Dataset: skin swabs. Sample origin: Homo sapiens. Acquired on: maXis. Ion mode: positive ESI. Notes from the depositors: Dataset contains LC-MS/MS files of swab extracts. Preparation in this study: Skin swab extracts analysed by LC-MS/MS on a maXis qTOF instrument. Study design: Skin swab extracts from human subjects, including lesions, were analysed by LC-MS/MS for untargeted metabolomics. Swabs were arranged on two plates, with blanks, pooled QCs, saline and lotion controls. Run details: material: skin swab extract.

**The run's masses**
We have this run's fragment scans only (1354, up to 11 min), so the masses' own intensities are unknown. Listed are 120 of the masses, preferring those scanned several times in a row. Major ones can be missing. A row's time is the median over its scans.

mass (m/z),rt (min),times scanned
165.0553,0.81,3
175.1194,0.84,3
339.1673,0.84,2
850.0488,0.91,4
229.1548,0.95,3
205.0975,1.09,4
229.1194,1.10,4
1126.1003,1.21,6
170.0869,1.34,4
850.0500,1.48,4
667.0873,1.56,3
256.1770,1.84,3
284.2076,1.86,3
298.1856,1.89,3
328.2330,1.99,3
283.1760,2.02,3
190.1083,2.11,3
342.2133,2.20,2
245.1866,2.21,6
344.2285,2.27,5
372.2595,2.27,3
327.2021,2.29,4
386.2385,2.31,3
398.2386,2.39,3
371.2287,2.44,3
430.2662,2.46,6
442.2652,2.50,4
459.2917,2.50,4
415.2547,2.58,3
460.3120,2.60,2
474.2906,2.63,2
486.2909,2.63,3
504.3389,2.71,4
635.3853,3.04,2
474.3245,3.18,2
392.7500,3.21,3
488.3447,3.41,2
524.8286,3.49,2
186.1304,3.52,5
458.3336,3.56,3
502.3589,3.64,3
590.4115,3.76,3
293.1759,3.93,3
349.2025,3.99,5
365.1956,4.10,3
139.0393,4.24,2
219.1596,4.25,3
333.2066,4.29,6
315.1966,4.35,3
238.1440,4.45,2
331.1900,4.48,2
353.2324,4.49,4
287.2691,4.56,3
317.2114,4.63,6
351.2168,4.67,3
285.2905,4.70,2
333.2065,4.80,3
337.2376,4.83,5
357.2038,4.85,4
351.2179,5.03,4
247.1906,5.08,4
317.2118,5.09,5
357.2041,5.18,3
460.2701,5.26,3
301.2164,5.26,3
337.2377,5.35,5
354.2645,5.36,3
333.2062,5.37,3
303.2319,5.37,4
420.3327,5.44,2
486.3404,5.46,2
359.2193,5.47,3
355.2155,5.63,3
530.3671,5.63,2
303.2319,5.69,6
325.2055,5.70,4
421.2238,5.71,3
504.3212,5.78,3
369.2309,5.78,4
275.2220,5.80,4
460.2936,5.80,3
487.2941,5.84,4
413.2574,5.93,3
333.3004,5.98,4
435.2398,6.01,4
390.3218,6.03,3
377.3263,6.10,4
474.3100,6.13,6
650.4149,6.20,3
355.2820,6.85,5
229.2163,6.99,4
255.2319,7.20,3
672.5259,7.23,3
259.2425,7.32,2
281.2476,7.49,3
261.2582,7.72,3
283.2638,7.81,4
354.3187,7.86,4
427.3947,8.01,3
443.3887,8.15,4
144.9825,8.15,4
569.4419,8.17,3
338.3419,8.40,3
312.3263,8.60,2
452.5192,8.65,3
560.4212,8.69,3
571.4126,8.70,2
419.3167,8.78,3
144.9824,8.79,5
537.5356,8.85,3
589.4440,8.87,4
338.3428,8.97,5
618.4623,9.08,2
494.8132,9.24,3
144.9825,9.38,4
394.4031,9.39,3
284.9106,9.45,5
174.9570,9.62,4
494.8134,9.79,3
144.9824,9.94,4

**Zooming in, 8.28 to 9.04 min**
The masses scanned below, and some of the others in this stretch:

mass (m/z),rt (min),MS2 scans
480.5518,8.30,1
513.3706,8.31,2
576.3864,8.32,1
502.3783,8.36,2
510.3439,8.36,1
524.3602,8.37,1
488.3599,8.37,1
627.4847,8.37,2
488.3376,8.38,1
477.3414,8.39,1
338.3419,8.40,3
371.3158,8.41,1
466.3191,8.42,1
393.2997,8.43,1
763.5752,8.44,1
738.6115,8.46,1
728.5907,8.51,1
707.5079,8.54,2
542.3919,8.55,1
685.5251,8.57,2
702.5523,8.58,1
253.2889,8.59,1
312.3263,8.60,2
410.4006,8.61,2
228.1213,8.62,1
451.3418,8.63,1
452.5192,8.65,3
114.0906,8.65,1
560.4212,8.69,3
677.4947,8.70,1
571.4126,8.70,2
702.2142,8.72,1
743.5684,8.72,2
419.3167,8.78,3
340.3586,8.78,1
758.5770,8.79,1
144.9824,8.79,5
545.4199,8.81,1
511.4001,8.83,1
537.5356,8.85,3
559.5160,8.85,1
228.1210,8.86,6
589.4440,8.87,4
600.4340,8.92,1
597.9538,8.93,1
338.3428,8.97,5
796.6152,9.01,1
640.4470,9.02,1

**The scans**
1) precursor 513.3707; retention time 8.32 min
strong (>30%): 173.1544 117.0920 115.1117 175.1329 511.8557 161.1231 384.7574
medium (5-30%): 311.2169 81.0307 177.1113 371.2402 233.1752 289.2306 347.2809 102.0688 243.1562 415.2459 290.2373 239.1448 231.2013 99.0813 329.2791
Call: Formula candidates: C28H53N2O4S+ 0.09.

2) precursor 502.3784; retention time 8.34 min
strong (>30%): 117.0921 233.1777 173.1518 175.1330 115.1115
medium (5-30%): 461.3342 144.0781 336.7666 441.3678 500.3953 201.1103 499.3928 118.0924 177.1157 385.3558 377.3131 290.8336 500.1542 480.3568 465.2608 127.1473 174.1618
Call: Fragments with one fitting formula: 174.1618 C8H20N3O+, 127.1473 C9H19+.

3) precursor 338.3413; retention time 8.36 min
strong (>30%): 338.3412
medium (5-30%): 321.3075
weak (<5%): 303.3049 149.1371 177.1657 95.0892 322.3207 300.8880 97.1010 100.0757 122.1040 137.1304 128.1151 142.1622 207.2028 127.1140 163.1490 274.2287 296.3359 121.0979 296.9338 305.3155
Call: The ion is C22H44NO+. This scan alone may not settle the call.

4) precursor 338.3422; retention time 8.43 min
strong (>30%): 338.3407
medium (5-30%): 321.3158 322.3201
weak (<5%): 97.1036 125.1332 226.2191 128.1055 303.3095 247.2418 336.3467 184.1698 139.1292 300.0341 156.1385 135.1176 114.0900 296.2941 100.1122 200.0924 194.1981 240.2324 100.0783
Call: Likely the lipid FA 22:1 amide (C22H43NO, [M+H]+). Estimated probability 0.89.
Peak assignments:
100.1122 = C6H14N+
114.0900 = C6H12NO+
125.1332 = C9H17+
128.1055 = C7H14NO+
135.1176 = C10H15+
156.1385 = C9H18NO+
184.1698 = C11H22NO+
240.2324 = C15H30NO+ (C7H14 lost)
296.2941 = C19H38NO+ (C3H6 lost)
321.3158 = C22H41O+ (NH3 lost)
338.3407 = C22H44NO+ precursor

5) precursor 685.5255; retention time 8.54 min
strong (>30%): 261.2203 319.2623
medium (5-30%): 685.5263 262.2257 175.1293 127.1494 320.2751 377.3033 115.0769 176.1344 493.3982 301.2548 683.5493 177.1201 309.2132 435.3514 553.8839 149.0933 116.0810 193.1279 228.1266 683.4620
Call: Fragments with one fitting formula: 127.1494 C9H19+, 115.0769 C6H11O2+.

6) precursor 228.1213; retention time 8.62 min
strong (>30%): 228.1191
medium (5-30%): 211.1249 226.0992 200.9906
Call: The ion is C9H19NNaO4+. Another ion of the same compound would help confirm this.

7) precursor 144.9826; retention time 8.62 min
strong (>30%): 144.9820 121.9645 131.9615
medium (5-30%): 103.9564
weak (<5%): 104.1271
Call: Reads as chromium adduct ion (CrC2H7NO3+). Estimated probability 0.86.

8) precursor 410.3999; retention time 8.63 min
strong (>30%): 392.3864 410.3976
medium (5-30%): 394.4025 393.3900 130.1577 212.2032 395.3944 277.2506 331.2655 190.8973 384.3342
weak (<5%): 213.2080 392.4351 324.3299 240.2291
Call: Formula candidates: C26H52NO2+ 0.92. Top candidate: [M+H]+ of C26H51NO2. Assuming C26H52NO2+: assigned product ions: 392.3864 C26H50NO+, 240.2291 C15H30NO+, 130.1577 C8H20N+. Precursor loses H2O to 392.3864.

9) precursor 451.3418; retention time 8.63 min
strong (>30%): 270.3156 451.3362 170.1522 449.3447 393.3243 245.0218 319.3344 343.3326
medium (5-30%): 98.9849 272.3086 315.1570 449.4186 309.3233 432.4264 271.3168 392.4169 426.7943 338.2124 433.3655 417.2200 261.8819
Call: Best ion formula, uncertain: C25H48NaO5+. Another ion of the same compound would help confirm this. Some main peaks are unassigned, so the spectrum may be mixed.

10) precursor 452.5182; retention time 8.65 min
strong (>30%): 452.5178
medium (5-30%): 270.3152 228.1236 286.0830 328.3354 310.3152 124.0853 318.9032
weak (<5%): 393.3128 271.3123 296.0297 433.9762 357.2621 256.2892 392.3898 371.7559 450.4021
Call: Best ion formula, uncertain: C31H66N+.

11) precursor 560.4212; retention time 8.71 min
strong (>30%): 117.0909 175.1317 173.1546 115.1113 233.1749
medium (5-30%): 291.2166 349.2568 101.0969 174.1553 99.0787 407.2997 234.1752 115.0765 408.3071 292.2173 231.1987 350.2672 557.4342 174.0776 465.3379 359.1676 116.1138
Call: Formula candidates: C30H58NO8+ 0.10.

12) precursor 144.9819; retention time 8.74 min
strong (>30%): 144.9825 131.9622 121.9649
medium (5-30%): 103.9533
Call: Likely inorganic or metal-containing ion. Estimated probability 0.80.

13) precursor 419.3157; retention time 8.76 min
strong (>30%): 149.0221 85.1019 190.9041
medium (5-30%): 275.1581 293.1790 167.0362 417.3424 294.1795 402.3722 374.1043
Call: Likely Diisononyl phthalate, CC(C)CCCCCCOC(=O)c1ccccc1C(=O)OCCCCCCC(C)C or a close isomer (C26H42O4, [M+H]+). Estimated probability 0.70. Likely class: Benzene and substituted derivatives. This scan alone may not settle the call.
Peak assignments:
85.1019 = C6H13+
149.0221 = C8H5O3+
Candidates for C26H42O4 [M+H]+, with the chance of each:
Diisononyl phthalate, CC(C)CCCCCCOC(=O)c1ccccc1C(=O)OCCCCCCC(C)C, p=0.35
Bis(3,5,5-trimethylhexyl) phthalate, CC(CCOC(=O)c1ccccc1C(=O)OCCC(C)CC(C)(C)C)CC(C)(C)C, p=0.12
bis(3,3-dimethylheptan-2-yl) benzene-1,2-dicarboxylate, CCCCC(C)(C)C(C)OC(=O)c1ccccc1C(=O)OC(C)C(C)(C)CCCC, p=0.06
bis(4,5,5-trimethylhexyl) benzene-1,2-dicarboxylate, CC(CCCOC(=O)c1ccccc1C(=O)OCCCC(C)C(C)(C)C)C(C)(C)C, p=0.04
bis(4,6-dimethylheptyl) benzene-1,2-dicarboxylate, CC(C)CC(C)CCCOC(=O)c1ccccc1C(=O)OCCCC(C)CC(C)C, p=0.03
other, p=0.40

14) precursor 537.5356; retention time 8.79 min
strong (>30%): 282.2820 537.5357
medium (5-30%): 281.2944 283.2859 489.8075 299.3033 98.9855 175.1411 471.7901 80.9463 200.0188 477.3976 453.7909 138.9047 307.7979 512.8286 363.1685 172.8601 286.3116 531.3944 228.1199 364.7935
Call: Tentatively N-[2-(hexadecanoylamino)ethyl]hexadecanamide, CCCCCCCCCCCCCCCC(=O)NCCNC(=O)CCCCCCCCCCCCCCC or a related isomer (C34H68N2O2, [M+H]+). Estimated probability 0.63. Likely class: Fatty Acyls. This scan alone may not settle the call.
Peak assignments:
281.2944 = C18H37N2+
282.2820 = C18H36NO+
286.3116 = C18H40NO+
299.3033 = C18H39N2O+
537.5357 = C34H69N2O2+ precursor

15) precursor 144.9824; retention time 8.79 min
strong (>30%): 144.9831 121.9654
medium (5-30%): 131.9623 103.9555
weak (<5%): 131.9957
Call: Reads as chromium adduct ion (CrC2H7NO3+). Estimated probability 0.86.

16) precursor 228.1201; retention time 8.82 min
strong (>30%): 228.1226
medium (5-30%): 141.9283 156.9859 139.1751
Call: The ion is C9H19NNaO4+. Another ion of the same compound would help confirm this.

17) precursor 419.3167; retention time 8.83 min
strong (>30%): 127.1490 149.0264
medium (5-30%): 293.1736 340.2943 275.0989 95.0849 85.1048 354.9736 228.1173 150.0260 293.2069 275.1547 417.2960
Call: Tentatively Diisononyl phthalate, CC(C)CCCCCCOC(=O)c1ccccc1C(=O)OCCCCCCC(C)C or a related isomer (C26H42O4, [M+H]+). Estimated probability 0.59. Likely class: Benzene and substituted derivatives. This scan alone may not settle the call.
Peak assignments:
95.0849 = C7H11+
127.1490 = C9H19+
293.1736 = C17H25O4+
Candidates for C26H42O4 [M+H]+, with the chance of each:
Diisononyl phthalate, CC(C)CCCCCCOC(=O)c1ccccc1C(=O)OCCCCCCC(C)C, p=0.38
Bis(3,5,5-trimethylhexyl) phthalate, CC(CCOC(=O)c1ccccc1C(=O)OCCC(C)CC(C)(C)C)CC(C)(C)C, p=0.09
Dinonyl phthalate, CCCCCCCCCOC(=O)c1ccccc1C(=O)OCCCCCCCCC, p=0.06
bis(2,3-dimethylheptan-2-yl) benzene-1,2-dicarboxylate, CCCCC(C)C(C)(C)OC(=O)c1ccccc1C(=O)OC(C)(C)C(C)CCCC, p=0.04
Di(2,6-dimethyl-4-heptyl) phthalate, CC(C)CC(CC(C)C)OC(=O)c1ccccc1C(=O)OC(CC(C)C)CC(C)C, p=0.04
other, p=0.39

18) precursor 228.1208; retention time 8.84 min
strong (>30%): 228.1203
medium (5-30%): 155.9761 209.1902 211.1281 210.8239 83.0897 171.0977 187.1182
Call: The ion is C9H19NNaO4+. Another ion of the same compound would help confirm this.

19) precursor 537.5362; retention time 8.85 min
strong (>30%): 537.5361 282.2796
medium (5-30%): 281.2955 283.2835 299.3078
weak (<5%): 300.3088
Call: Tentatively N-[2-(hexadecanoylamino)ethyl]hexadecanamide, CCCCCCCCCCCCCCCC(=O)NCCNC(=O)CCCCCCCCCCCCCCC or a related isomer (C34H68N2O2, [M+H]+). Estimated probability 0.68. Likely class: Fatty Acyls.
Peak assignments:
281.2955 = C18H37N2+
282.2796 = C18H36NO+
299.3078 = C18H39N2O+
537.5361 = C34H69N2O2+ precursor

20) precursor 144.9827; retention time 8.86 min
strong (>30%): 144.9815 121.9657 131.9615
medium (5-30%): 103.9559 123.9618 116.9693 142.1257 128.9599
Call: Likely inorganic or metal-containing ion. Estimated probability 0.80.

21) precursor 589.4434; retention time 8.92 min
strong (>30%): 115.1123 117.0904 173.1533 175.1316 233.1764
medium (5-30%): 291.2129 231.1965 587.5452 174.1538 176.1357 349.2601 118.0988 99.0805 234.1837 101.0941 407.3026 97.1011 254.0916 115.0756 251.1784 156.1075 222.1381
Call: Formula candidates: C31H61N2O8+ 0.21. Fragments with one fitting formula: 118.0988 C4H12N3O+, 97.1011 C7H13+.

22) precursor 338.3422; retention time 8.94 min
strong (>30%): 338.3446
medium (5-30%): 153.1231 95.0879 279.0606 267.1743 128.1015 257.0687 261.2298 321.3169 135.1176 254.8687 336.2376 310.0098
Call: Best ion formula, uncertain: C22H44NO+. This scan alone may not settle the call. Some main peaks are unassigned, so the spectrum may be mixed.

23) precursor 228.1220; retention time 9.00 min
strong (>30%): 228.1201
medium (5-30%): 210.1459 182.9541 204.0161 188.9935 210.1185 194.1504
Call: The ion is C9H19NNaO4+. Another ion of the same compound would help confirm this.

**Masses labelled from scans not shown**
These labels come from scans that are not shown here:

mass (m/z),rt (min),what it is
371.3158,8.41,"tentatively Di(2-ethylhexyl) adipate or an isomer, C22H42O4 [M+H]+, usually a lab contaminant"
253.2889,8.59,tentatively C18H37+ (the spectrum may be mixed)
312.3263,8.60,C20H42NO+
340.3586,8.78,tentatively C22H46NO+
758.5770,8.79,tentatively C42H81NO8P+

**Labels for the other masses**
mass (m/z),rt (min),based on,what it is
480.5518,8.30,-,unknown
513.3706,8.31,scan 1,unknown
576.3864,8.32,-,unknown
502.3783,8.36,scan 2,unknown
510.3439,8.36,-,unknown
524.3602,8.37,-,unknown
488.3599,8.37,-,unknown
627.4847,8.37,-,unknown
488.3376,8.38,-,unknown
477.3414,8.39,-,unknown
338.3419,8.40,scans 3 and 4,"likely FA 22:1 amide, C22H43NO [M+H]+, usually a lab contaminant"
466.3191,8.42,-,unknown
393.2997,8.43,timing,"probably [M+Na]+ of the molecule that gives 371.3158 (tentatively Di(2-ethylhexyl) adipate or an isomer), usually a lab contaminant"
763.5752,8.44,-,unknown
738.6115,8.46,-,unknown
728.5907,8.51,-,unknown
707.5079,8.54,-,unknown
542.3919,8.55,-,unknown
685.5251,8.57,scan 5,unknown
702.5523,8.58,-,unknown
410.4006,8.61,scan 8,unknown
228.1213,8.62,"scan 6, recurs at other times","probably C9H19NNaO4+ (perhaps background, or a peak's tail)"
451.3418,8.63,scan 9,tentatively C25H48NaO5+ (the spectrum may be mixed)
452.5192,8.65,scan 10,tentatively C31H66N+
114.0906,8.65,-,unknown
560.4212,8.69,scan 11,unknown
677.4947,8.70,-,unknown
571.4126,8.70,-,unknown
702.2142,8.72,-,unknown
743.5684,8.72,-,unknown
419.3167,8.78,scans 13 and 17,"likely Diisononyl phthalate or an isomer, C26H42O4 [M+H]+, usually a lab contaminant"
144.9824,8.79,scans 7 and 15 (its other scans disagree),probably a chromium adduct ion
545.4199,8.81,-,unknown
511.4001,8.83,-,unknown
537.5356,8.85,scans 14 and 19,"tentatively N-[2-(hexadecanoylamino)ethyl]hexadecanamide or an isomer, C34H68N2O2 [M+H]+, usually a lab contaminant"
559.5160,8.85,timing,"probably [M+Na]+ of the molecule that gives 537.5356 (tentatively N-[2-(hexadecanoylamino)ethyl]hexadecanamide or an isomer), usually a lab contaminant"
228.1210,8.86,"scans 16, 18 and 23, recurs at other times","probably C9H19NNaO4+ (perhaps background, or a peak's tail)"
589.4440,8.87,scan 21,unknown
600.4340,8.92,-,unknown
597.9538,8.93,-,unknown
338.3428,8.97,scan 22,tentatively C22H44NO+ (the spectrum may be mixed)
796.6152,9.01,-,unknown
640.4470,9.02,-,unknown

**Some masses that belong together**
- At 8.41 min, 2 masses probably come from one molecule, tentatively Di(2-ethylhexyl) adipate or an isomer (C22H42O4), usually a lab contaminant: 371.3158 [M+H]+ and 393.2997 [M+Na]+.
- At 8.85 min, 2 masses probably come from one molecule, tentatively N-[2-(hexadecanoylamino)ethyl]hexadecanamide or an isomer (C34H68N2O2), usually a lab contaminant: 537.5356 [M+H]+ and 559.5160 [M+Na]+.